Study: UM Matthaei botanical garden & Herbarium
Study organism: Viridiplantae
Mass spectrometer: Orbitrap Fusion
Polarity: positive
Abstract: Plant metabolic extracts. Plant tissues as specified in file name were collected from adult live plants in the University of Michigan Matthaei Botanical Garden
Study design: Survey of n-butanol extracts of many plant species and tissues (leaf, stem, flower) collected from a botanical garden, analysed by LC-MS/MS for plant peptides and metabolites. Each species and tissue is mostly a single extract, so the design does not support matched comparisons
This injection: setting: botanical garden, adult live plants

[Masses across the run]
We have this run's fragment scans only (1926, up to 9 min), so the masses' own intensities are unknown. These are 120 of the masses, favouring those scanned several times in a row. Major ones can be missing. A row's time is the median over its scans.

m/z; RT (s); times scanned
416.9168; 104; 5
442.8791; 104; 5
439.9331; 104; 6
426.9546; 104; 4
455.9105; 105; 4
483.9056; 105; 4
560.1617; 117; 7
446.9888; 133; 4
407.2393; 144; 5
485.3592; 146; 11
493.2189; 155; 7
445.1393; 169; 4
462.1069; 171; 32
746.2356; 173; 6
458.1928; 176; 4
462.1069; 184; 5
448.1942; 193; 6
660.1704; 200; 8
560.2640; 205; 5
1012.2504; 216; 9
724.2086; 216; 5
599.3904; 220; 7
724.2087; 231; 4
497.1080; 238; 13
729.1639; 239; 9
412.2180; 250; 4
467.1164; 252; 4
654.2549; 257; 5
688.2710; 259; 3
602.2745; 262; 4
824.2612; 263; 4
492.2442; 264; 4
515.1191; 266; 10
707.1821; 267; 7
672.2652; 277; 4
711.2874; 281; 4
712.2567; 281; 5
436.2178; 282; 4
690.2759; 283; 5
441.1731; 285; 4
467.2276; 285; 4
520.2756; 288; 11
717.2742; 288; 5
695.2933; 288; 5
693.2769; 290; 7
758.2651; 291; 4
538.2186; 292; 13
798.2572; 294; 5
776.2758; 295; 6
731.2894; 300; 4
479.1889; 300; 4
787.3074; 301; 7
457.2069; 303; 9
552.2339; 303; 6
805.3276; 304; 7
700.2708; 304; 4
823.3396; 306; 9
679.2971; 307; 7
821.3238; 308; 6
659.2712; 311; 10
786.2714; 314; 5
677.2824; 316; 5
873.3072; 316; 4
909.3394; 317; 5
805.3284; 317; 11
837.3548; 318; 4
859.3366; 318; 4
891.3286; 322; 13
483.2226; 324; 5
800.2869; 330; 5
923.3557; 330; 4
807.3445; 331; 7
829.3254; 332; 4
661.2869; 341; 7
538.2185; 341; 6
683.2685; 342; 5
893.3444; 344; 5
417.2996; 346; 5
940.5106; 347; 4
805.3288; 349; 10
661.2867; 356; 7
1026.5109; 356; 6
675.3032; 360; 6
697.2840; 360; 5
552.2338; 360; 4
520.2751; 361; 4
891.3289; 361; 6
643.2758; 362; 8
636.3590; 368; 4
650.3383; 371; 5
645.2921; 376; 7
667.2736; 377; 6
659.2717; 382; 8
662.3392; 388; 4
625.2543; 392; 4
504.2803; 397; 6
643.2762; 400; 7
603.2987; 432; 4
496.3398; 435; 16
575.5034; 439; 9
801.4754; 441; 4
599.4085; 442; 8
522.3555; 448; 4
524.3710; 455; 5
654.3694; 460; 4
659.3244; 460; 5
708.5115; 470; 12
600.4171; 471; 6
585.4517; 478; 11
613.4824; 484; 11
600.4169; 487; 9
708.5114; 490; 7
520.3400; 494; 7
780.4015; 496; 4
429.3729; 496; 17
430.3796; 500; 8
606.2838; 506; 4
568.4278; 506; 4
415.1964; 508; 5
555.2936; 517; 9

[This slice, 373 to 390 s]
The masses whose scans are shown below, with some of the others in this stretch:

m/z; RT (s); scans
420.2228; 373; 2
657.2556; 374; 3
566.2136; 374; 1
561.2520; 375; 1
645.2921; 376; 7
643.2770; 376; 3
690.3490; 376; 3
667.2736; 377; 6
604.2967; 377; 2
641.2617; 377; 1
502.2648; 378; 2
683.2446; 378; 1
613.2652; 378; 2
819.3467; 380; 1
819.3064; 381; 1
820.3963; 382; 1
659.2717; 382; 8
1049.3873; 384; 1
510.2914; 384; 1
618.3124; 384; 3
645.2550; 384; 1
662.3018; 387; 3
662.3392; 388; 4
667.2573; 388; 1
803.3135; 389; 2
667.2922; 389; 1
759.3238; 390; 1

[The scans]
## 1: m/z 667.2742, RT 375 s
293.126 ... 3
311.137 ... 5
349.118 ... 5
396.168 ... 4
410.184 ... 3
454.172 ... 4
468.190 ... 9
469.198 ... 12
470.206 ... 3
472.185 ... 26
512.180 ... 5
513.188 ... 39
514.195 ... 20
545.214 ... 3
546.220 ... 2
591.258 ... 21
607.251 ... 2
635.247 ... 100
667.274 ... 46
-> Likely formula C35H40N4O8 ([M+Na]+, ion C35H40N4NaO8+). Confidence 0.94. Class: Tetrapyrroles and derivatives.
Fragment ions:
667.274 precursor
635.247 C34H36N4NaO7+ (loss of CH4O)
591.258 C33H36N4NaO5+ (loss of C2H4O3)
514.195 C27H29N3NaO6+ (loss of C8H11NO2)
512.180 C27H27N3NaO6+ (loss of C8H13NO2)
472.185 C25H27N3NaO5+ (loss of C10H13NO3)
468.190 C26H27N3NaO4+ (loss of C9H13NO4)
349.118 C20H17N2O4+
311.137 C16H20N2NaO3+
Ranked candidates for C35H40N4O8 [M+Na]+:
C=CC1=C(C)C(Cc2[nH]c(C3c4[nH]c(Cc5[nH]c(C=O)c(C)c5CCO)c(C)c4C(=O)C3C(=O)OC)c(CCC(=O)O)c2C)NC1=O (0.25)
other (0.75)

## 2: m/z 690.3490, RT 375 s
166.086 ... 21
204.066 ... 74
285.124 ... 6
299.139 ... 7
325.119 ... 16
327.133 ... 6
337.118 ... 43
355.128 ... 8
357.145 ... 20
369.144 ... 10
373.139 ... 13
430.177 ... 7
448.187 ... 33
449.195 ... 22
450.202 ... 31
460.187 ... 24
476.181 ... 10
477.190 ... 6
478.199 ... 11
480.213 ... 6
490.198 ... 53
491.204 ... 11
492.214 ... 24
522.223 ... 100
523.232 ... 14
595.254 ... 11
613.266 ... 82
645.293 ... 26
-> Ion formula probably C37H48N5O8+. Confidence 0.58.
Fragment ions:
645.293 C35H41N4O8+ (loss of C2H7N)
613.266 C34H37N4O7+
595.254 C34H35N4O6+
522.223 C28H32N3O7+ (loss of C9H16N2O)
492.214 C27H30N3O6+ (loss of C10H18N2O2)
490.198 C27H28N3O6+
480.213 C26H30N3O6+
476.181 C26H26N3O6+
460.187 C26H26N3O5+
450.202 C25H28N3O5+
449.195 C25H27N3O5+•
448.187 C25H26N3O5+
430.177 C25H24N3O4+
373.139 C17H19N5O5+•
369.144 C20H21N2O5+
357.145 C19H21N2O5+
337.118 C19H17N2O4+
325.119 C18H17N2O4+
299.139 C17H19N2O3+
285.124 C16H17N2O3+
204.066 C11H10NO3+
166.086 C9H12NO2+

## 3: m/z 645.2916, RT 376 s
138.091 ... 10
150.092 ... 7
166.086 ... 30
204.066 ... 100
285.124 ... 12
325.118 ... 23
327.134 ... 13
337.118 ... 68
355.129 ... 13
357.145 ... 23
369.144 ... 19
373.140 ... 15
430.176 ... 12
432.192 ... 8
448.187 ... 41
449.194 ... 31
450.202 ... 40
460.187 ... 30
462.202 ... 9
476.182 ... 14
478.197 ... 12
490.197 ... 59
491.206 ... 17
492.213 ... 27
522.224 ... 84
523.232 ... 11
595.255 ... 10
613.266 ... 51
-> Elutes with scan 1, and the two masses fit one molecule, C35H40N4O8, as [M+Na]+ there and [M+H]+ here. That would make the ion C35H41N4O8+.
Fragment ions:
613.266 C34H37N4O7+ (loss of CH4O)
595.255 C34H35N4O6+
523.232 C28H33N3O7+•
522.224 C28H32N3O7+ (loss of C7H9NO)
492.213 C27H30N3O6+ (loss of C8H11NO2)
490.197 C27H28N3O6+ (loss of C8H13NO2)
478.197 C26H28N3O6+ (loss of C9H13NO2)
476.182 C26H26N3O6+ (loss of C9H15NO2)
462.202 C26H28N3O5+ (loss of C9H13NO3)
460.187 C26H26N3O5+ (loss of C9H15NO3)
450.202 C25H28N3O5+ (loss of C10H13NO3)
449.194 C25H27N3O5+•
448.187 C25H26N3O5+ (loss of C10H15NO3)
432.192 C25H26N3O4+
430.176 C25H24N3O4+
373.140 C19H21N2O6+
369.144 C20H21N2O5+
357.145 C19H21N2O5+
355.129 C19H19N2O5+
337.118 C19H17N2O4+
327.134 C18H19N2O4+
325.118 C18H17N2O4+
285.124 C16H17N2O3+
204.066 C11H10NO3+
166.086 C9H12NO2+
150.092 C9H12NO+
138.091 C8H12NO+
Ranked candidates for C35H40N4O8 [M+H]+:
C=CC1=C(C)C(Cc2[nH]c(C3c4[nH]c(Cc5[nH]c(C=O)c(C)c5CCO)c(C)c4C(=O)C3C(=O)OC)c(CCC(=O)O)c2C)NC1=O (0.46)
other (0.54)

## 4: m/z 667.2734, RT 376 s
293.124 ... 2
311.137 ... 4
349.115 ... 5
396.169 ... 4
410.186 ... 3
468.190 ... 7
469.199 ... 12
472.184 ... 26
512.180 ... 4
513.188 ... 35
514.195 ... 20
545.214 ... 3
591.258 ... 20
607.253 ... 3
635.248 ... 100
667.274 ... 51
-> Likely formula C35H40N4O8 ([M+Na]+, ion C35H40N4NaO8+). Confidence 0.94.
Fragment ions:
667.274 precursor
635.248 C34H36N4NaO7+ (loss of CH4O)
591.258 C33H36N4NaO5+ (loss of C2H4O3)
514.195 C27H29N3NaO6+ (loss of C8H11NO2)
512.180 C27H27N3NaO6+ (loss of C8H13NO2)
472.184 C25H27N3NaO5+ (loss of C10H13NO3)
468.190 C26H27N3NaO4+ (loss of C9H13NO4)
349.115 C15H17N4O6+
311.137 C16H20N2NaO3+
Ranked candidates for C35H40N4O8 [M+Na]+:
C=CC1=C(C)C(Cc2[nH]c(C3c4[nH]c(Cc5[nH]c(C=O)c(C)c5CCO)c(C)c4C(=O)C3C(=O)OC)c(CCC(=O)O)c2C)NC1=O (0.25)
other (0.75)

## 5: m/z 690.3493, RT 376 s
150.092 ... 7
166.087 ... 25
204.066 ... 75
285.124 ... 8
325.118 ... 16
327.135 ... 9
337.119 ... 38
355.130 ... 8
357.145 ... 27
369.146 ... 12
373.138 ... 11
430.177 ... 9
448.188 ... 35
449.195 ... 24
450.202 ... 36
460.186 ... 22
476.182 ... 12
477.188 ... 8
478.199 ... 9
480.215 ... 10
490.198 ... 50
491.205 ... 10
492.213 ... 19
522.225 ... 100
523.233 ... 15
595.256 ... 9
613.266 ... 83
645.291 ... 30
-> Ion formula probably C37H48N5O8+. Confidence 0.58.
Fragment ions:
645.291 C35H41N4O8+ (loss of C2H7N)
613.266 C34H37N4O7+
595.256 C34H35N4O6+
523.233 C30H35O8+ (loss of C7H13N5)
522.225 C28H32N3O7+ (loss of C9H16N2O)
492.213 C27H30N3O6+ (loss of C10H18N2O2)
490.198 C27H28N3O6+
478.199 C26H28N3O6+
476.182 C26H26N3O6+
460.186 C26H26N3O5+
450.202 C25H28N3O5+
449.195 C25H27N3O5+•
448.188 C25H26N3O5+
430.177 C25H24N3O4+
373.138 C17H19N5O5+•
369.146 C20H21N2O5+
357.145 C19H21N2O5+
355.130 C19H19N2O5+
337.119 C19H17N2O4+
327.135 C18H19N2O4+
325.118 C18H17N2O4+
285.124 C16H17N2O3+
204.066 C11H10NO3+
166.087 C9H12NO2+
150.092 C9H12NO+

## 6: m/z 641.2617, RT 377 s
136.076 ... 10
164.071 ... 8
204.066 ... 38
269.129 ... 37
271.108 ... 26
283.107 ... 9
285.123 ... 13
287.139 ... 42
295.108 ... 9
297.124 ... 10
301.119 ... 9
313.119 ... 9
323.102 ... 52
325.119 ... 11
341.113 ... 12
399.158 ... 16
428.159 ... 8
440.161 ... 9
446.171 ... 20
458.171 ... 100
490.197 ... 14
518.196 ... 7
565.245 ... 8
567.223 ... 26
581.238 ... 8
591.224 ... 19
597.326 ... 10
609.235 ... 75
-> Level 3: related to the [M+H]+ ion of Ep-PxB-6, C=CC1=C(C)C(=Cc2[nH]c(C3c4[nH]c(Cc5[nH]c(C=O)c(C)c5CCO)c(C)c4C(=O)C3C(=O)OC)c(CCC(=O)O)c2C)NC1=O, with -H2 (-2.0157 Da). So [M+H]+ of C35H36N4O8. Likely change: two fewer hydrogens (one more ring or double bond). The scaffold is a hypothesis.
Fragment ions:
609.235 C34H33N4O7+ (loss of CH4O)
591.224 C34H31N4O6+
565.245 C33H33N4O5+ (loss of C2H4O3)
490.197 C27H28N3O6+ (loss of C8H9NO2)
458.171 C26H24N3O5+ (loss of C9H13NO3)
446.171 C25H24N3O5+ (loss of C10H13NO3)
440.161 C26H22N3O4+
399.158 C24H21N3O3+•
325.119 C18H17N2O4+
323.102 C18H15N2O4+
297.124 C17H17N2O3+
295.108 C17H15N2O3+
287.139 C16H19N2O3+
285.123 C16H17N2O3+
283.107 C16H15N2O3+
271.108 C15H15N2O3+
269.129 C16H17N2O2+
204.066 C11H10NO3+
164.071 C9H10NO2+
136.076 C8H10NO+

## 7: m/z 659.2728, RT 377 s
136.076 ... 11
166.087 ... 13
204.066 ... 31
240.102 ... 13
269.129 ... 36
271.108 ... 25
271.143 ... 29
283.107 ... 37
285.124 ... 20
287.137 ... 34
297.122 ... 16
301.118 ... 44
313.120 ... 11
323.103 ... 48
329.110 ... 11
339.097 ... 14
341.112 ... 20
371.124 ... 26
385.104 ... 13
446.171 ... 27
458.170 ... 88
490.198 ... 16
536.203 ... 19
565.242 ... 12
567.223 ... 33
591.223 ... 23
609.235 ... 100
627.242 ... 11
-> Likely formula C35H38N4O9 ([M+H]+, ion C35H39N4O9+). A better scan would help confirm this. Confidence 0.78.
Fragment ions:
609.235 C34H33N4O7+
591.223 C31H33N3O9+•
567.223 C32H31N4O6+ (loss of C3H8O3)
565.242 C30H35N3O8+•
536.203 C28H30N3O8+ (loss of C7H9NO)
490.198 C27H28N3O6+ (loss of C8H11NO3)
458.170 C26H24N3O5+
446.171 C25H24N3O5+
385.104 C19H17N2O7+
371.124 C19H19N2O6+
329.110 C12H17N4O7+
323.103 C18H15N2O4+
301.118 C16H17N2O4+
287.137 C13H21NO6+•
285.124 C16H17N2O3+
271.143 C13H21NO5+•
271.108 C15H15N2O3+
269.129 C16H17N2O2+
240.102 C15H14NO2+
204.066 C11H10NO3+
166.087 C9H12NO2+
136.076 C8H10NO+
Ranked candidates for C35H38N4O9 [M+H]+:
COC(=O)C1C(=O)c2c([nH]c(Cc3[nH]c(C=O)c(C)c3CCO)c2C)C1c1[nH]c(C=C2NC(=O)C(C3CO3)=C2C)c(C)c1CCC(=O)O (in silico) (0.14)
other (0.86)

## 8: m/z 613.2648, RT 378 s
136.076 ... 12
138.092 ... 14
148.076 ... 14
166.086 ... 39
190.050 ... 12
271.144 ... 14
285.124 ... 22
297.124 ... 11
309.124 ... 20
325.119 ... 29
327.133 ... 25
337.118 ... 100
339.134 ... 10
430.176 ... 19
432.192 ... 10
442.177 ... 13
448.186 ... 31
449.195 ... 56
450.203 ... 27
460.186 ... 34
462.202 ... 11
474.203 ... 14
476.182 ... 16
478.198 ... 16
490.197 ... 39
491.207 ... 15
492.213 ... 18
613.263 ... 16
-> Likely formula C34H36N4O7 ([M+H]+, ion C34H37N4O7+). Confidence 0.94. Class: Tetrapyrroles and derivatives.
Fragment ions:
613.263 precursor
492.213 C27H30N3O6+ (loss of C7H7NO)
490.197 C27H28N3O6+ (loss of C7H9NO)
478.198 C26H28N3O6+ (loss of C8H9NO)
476.182 C26H26N3O6+ (loss of C8H11NO)
474.203 C27H28N3O5+ (loss of C7H9NO2)
462.202 C26H28N3O5+ (loss of C8H9NO2)
460.186 C26H26N3O5+ (loss of C8H11NO2)
450.203 C25H28N3O5+ (loss of C9H9NO2)
449.195 C25H27N3O5+•
448.186 C25H26N3O5+ (loss of C9H11NO2)
442.177 C26H24N3O4+ (loss of C8H13NO3)
432.192 C25H26N3O4+ (loss of C9H11NO3)
430.176 C25H24N3O4+ (loss of C9H13NO3)
339.134 C19H19N2O4+
337.118 C19H17N2O4+
327.133 C18H19N2O4+
325.119 C18H17N2O4+
309.124 C18H17N2O3+
297.124 C17H17N2O3+
285.124 C16H17N2O3+
271.144 C16H19N2O2+
190.050 C10H8NO3+
166.086 C9H12NO2+
148.076 C9H10NO+
138.092 C8H12NO+
136.076 C8H10NO+

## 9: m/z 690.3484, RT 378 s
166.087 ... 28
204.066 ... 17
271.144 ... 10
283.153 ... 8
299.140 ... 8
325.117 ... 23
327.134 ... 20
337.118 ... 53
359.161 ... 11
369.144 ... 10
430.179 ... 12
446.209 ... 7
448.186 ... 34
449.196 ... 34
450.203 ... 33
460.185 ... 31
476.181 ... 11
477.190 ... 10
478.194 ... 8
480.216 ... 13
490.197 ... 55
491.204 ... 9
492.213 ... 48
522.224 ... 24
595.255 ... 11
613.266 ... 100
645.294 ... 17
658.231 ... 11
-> Ion formula probably C37H48N5O8+. Confidence 0.58.
Fragment ions:
645.294 C35H41N4O8+ (loss of C2H7N)
613.266 C34H37N4O7+
595.255 C34H35N4O6+
522.224 C28H32N3O7+ (loss of C9H16N2O)
492.213 C27H30N3O6+ (loss of C10H18N2O2)
490.197 C27H28N3O6+
478.194 C21H28N5O8+
477.190 C26H27N3O6+•
476.181 C26H26N3O6+
460.185 C23H28N2O8+•
450.203 C25H28N3O5+
449.196 C27H29O6+
448.186 C25H26N3O5+
446.209 C26H28N3O4+
430.179 C27H26O5+•
369.144 C18H19N5O4+•
359.161 C19H23N2O5+
337.118 C19H17N2O4+
327.134 C18H19N2O4+
325.117 C16H15N5O3+•
299.140 C17H19N2O3+
271.144 C16H19N2O2+
204.066 C11H10NO3+
166.087 C9H12NO2+

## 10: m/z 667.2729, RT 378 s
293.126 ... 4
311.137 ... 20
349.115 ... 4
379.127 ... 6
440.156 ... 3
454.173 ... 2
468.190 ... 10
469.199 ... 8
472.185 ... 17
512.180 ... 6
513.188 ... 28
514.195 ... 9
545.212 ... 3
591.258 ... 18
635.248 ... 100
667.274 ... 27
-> Likely formula C35H40N4O8 ([M+Na]+, ion C35H40N4NaO8+). Confidence 0.95.
Fragment ions:
667.274 precursor
635.248 C34H36N4NaO7+ (loss of CH4O)
591.258 C33H36N4NaO5+ (loss of C2H4O3)
514.195 C27H29N3NaO6+ (loss of C8H11NO2)
512.180 C27H27N3NaO6+ (loss of C8H13NO2)
472.185 C25H27N3NaO5+ (loss of C10H13NO3)
468.190 C26H27N3NaO4+ (loss of C9H13NO4)
379.127 C19H20N2NaO5+
311.137 C16H20N2NaO3+
Ranked candidates for C35H40N4O8 [M+Na]+:
C=CC1=C(C)C(Cc2[nH]c(C3c4[nH]c(Cc5[nH]c(C=O)c(C)c5CCO)c(C)c4C(=O)C3C(=O)OC)c(CCC(=O)O)c2C)NC1=O (0.25)
other (0.75)

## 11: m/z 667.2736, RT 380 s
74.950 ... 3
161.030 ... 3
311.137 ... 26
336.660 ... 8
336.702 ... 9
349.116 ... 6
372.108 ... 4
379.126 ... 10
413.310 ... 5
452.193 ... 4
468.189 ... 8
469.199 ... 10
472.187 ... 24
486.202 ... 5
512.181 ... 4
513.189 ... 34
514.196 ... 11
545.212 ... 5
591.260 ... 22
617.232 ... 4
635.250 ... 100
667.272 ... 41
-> Likely formula C35H40N4O8 ([M+Na]+, ion C35H40N4NaO8+). Confidence 0.93.
Fragment ions:
667.272 precursor
635.250 C34H36N4NaO7+ (loss of CH4O)
514.196 C27H29N3NaO6+ (loss of C8H11NO2)
513.189 C29H30NaO7+ (loss of C6H10N4O)
486.202 C28H28N3O5+ (loss of C7H12NNaO3)
472.187 C27H26N3O5+ (loss of C8H14NNaO3)
468.189 C26H27N3NaO4+ (loss of C9H13NO4)
349.116 C18H18N2NaO4+
311.137 C16H20N2NaO3+
Ranked candidates for C35H40N4O8 [M+Na]+:
C=CC1=C(C)C(Cc2[nH]c(C3c4[nH]c(Cc5[nH]c(C=O)c(C)c5CCO)c(C)c4C(=O)C3C(=O)OC)c(CCC(=O)O)c2C)NC1=O (0.25)
other (0.75)

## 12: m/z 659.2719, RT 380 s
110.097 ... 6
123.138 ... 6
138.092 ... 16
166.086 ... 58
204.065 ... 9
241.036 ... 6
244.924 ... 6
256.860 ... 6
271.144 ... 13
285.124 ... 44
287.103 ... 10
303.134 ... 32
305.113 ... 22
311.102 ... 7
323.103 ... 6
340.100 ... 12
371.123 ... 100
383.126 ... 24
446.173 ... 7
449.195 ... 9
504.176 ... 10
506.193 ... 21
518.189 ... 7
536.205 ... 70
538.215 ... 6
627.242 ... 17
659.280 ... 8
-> Likely formula C35H38N4O9 ([M+H]+, ion C35H39N4O9+). A better scan would help confirm this. Confidence 0.86.
Fragment ions:
659.280 precursor
506.193 C27H28N3O7+ (loss of C8H11NO2)
504.176 C27H26N3O7+ (loss of C8H13NO2)
371.123 C19H19N2O6+
323.103 C18H15N2O4+
311.102 C17H15N2O4+
305.113 C15H17N2O5+
303.134 C16H19N2O4+
287.103 C15H15N2O4+
285.124 C16H17N2O3+
271.144 C16H19N2O2+
204.065 C11H10NO3+
166.086 C9H12NO2+
138.092 C8H12NO+
110.097 C7H12N+
Ranked candidates for C35H38N4O9 [M+H]+:
COC(=O)C1C(=O)c2c([nH]c(Cc3[nH]c(C=O)c(C)c3CCO)c2C)C1c1[nH]c(C=C2NC(=O)C(C3CO3)=C2C)c(C)c1CCC(=O)O (in silico) (0.16)
other (0.84)

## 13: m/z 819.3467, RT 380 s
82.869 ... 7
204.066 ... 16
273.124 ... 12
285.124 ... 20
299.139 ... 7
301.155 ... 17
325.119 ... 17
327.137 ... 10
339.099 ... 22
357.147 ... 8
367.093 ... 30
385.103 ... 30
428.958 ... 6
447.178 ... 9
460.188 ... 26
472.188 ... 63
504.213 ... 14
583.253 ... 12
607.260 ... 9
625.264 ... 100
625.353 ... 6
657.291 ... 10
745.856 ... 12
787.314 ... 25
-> No formula scored well. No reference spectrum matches. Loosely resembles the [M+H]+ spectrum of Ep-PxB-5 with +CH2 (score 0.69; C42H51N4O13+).

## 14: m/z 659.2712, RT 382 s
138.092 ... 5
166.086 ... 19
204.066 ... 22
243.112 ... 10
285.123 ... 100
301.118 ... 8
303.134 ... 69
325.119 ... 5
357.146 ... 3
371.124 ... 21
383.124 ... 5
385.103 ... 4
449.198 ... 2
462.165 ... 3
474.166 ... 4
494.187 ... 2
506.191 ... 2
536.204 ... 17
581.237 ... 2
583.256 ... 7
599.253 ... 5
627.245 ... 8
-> Likely formula C35H38N4O9 ([M+H]+, ion C35H39N4O9+). Confidence 0.89.
Fragment ions:
627.245 C34H35N4O8+ (loss of CH4O)
583.256 C33H35N4O6+ (loss of C2H4O3)
536.204 C28H30N3O8+ (loss of C7H9NO)
383.124 C20H19N2O6+
371.124 C19H19N2O6+
325.119 C18H17N2O4+
303.134 C16H19N2O4+
301.118 C16H17N2O4+
285.123 C16H17N2O3+
243.112 C14H15N2O2+
204.066 C11H10NO3+
166.086 C9H12NO2+
138.092 C8H12NO+
Ranked candidates for C35H38N4O9 [M+H]+:
COC(=O)C1C(=O)c2c([nH]c(Cc3[nH]c(C=O)c(C)c3CCO)c2C)C1c1[nH]c(C=C2NC(=O)C(C3CO3)=C2C)c(C)c1CCC(=O)O (in silico) (0.20)
other (0.80)

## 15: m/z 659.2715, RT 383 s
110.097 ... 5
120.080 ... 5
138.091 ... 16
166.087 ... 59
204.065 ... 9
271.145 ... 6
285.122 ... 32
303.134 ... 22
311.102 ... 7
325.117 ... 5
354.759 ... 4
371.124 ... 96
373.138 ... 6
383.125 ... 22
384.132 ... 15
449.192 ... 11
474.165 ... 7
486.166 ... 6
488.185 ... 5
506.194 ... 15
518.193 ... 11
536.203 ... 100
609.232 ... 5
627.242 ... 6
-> Likely formula C35H38N4O9 ([M+H]+, ion C35H39N4O9+). A better scan would help confirm this. Confidence 0.86.
Fragment ions:
536.203 C28H30N3O8+ (loss of C7H9NO)
518.193 C28H28N3O7+ (loss of C7H11NO2)
506.194 C27H28N3O7+ (loss of C8H11NO2)
486.166 C27H24N3O6+ (loss of C8H15NO3)
384.132 C20H20N2O6+•
383.125 C20H19N2O6+
371.124 C19H19N2O6+
303.134 C16H19N2O4+
271.145 C16H19N2O2+
204.065 C11H10NO3+
166.087 C9H12NO2+
138.091 C8H12NO+
120.080 C8H10N+
110.097 C7H12N+
Ranked candidates for C35H38N4O9 [M+H]+:
COC(=O)C1C(=O)c2c([nH]c(Cc3[nH]c(C=O)c(C)c3CCO)c2C)C1c1[nH]c(C=C2NC(=O)C(C3CO3)=C2C)c(C)c1CCC(=O)O (in silico) (0.16)
other (0.84)

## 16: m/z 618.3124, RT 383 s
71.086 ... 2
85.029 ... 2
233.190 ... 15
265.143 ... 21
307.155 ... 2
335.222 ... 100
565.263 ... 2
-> Likely formula C29H44O13 ([M+NH4]+, ion C29H48NO13+). Confidence 0.96.
Fragment ions:
335.222 C20H31O4+
265.143 C15H21O4+
233.190 C16H25O+

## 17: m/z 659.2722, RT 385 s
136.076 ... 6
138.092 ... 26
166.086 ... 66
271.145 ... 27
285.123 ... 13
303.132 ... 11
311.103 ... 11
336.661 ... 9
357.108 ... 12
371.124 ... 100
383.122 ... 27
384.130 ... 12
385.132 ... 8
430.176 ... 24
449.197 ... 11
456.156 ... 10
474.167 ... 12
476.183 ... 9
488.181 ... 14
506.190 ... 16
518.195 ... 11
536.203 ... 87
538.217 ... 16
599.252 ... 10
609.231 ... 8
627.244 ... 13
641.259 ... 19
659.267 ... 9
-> Likely formula C35H38N4O9 ([M+H]+, ion C35H39N4O9+). A better scan would help confirm this. Confidence 0.85.
Fragment ions:
659.267 precursor
627.244 C34H35N4O8+ (loss of CH4O)
599.252 C33H35N4O7+ (loss of C2H4O2)
536.203 C28H30N3O8+ (loss of C7H9NO)
518.195 C33H28NO5+
488.181 C24H28N2O9+•
476.183 C26H26N3O6+ (loss of C9H13NO3)
474.167 C26H24N3O6+ (loss of C9H15NO3)
456.156 C26H22N3O5+
430.176 C25H24N3O4+
384.130 C17H22NO9+
383.122 C17H21NO9+•
371.124 C19H19N2O6+
357.108 C18H17N2O6+
311.103 C17H15N2O4+
303.132 C13H21NO7+•
285.123 C16H17N2O3+
271.145 C16H19N2O2+
166.086 C9H12NO2+
138.092 C8H12NO+
136.076 C8H10NO+
Ranked candidates for C35H38N4O9 [M+H]+:
COC(=O)C1C(=O)c2c([nH]c(Cc3[nH]c(C=O)c(C)c3CCO)c2C)C1c1[nH]c(C=C2NC(=O)C(C3CO3)=C2C)c(C)c1CCC(=O)O (in silico) (0.16)
other (0.84)

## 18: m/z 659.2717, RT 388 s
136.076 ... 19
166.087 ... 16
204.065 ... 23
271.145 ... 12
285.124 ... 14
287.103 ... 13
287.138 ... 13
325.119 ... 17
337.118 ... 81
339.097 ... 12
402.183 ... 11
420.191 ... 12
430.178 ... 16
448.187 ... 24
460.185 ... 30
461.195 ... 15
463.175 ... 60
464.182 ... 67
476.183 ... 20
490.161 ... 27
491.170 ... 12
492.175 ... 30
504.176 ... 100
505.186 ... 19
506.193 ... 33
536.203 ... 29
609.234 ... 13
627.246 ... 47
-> Likely formula C35H38N4O9 ([M+H]+, ion C35H39N4O9+). Confidence 0.86. Class: Tetrapyrroles and derivatives. A better scan would help confirm this.
Fragment ions:
627.246 C34H35N4O8+ (loss of CH4O)
609.234 C34H33N4O7+
536.203 C28H30N3O8+ (loss of C7H9NO)
506.193 C27H28N3O7+ (loss of C8H11NO2)
505.186 C29H29O8+ (loss of C6H10N4O)
504.176 C27H26N3O7+ (loss of C8H13NO2)
491.170 C28H27O8+ (loss of C7H12N4O)
490.161 C26H24N3O7+ (loss of C9H15NO2)
476.183 C26H26N3O6+ (loss of C9H13NO3)
464.182 C25H26N3O6+ (loss of C10H13NO3)
461.195 C26H27N3O5+•
460.185 C23H28N2O8+•
448.187 C25H26N3O5+
430.178 C25H24N3O4+
420.191 C21H28N2O7+•
402.183 C24H24N3O3+
339.097 C18H15N2O5+
337.118 C19H17N2O4+
325.119 C18H17N2O4+
287.103 C15H15N2O4+
285.124 C16H17N2O3+
271.145 C16H19N2O2+
166.087 C9H12NO2+
136.076 C8H10NO+
Ranked candidates for C35H38N4O9 [M+H]+:
COC(=O)C1C(=O)c2c([nH]c(Cc3[nH]c(C=O)c(C)c3CCO)c2C)C1c1[nH]c(C=C2NC(=O)C(C3CO3)=C2C)c(C)c1CCC(=O)O (in silico) (0.16)
other (0.84)

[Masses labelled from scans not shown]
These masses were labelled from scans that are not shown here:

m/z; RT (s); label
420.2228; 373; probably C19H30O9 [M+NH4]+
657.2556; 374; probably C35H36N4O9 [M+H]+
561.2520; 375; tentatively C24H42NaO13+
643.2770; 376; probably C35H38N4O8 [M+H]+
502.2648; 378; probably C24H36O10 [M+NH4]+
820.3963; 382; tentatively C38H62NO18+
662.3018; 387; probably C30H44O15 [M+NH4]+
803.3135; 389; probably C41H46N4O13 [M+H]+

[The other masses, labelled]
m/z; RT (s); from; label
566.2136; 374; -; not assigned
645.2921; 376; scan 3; probably C35H40N4O8 [M+H]+
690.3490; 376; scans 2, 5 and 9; tentatively C37H48N5O8+
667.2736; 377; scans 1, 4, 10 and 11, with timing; probably [M+Na]+ of the molecule that gives 645.2921 (C35H40N4O8)
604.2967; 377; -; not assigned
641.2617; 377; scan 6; probably C35H36N4O8 [M+H]+
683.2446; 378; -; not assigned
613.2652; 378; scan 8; probably C34H36N4O7 [M+H]+
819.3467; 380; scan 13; not assigned
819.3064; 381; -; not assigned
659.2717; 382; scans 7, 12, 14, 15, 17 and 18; probably C35H38N4O9 [M+H]+
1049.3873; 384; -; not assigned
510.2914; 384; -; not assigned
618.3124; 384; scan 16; probably C29H44O13 [M+NH4]+
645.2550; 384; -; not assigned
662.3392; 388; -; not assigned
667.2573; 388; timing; probably [M+Na]+ of the molecule that gives 662.3018 (C30H44O15)
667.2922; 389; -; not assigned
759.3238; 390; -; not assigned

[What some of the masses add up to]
- At 376 s, 2 masses probably come from one molecule, C35H40N4O8: 645.2921 [M+H]+ and 667.2736 [M+Na]+.
- At 387 s, 2 masses probably come from one molecule, C30H44O15: 662.3018 [M+NH4]+ and 667.2573 [M+Na]+.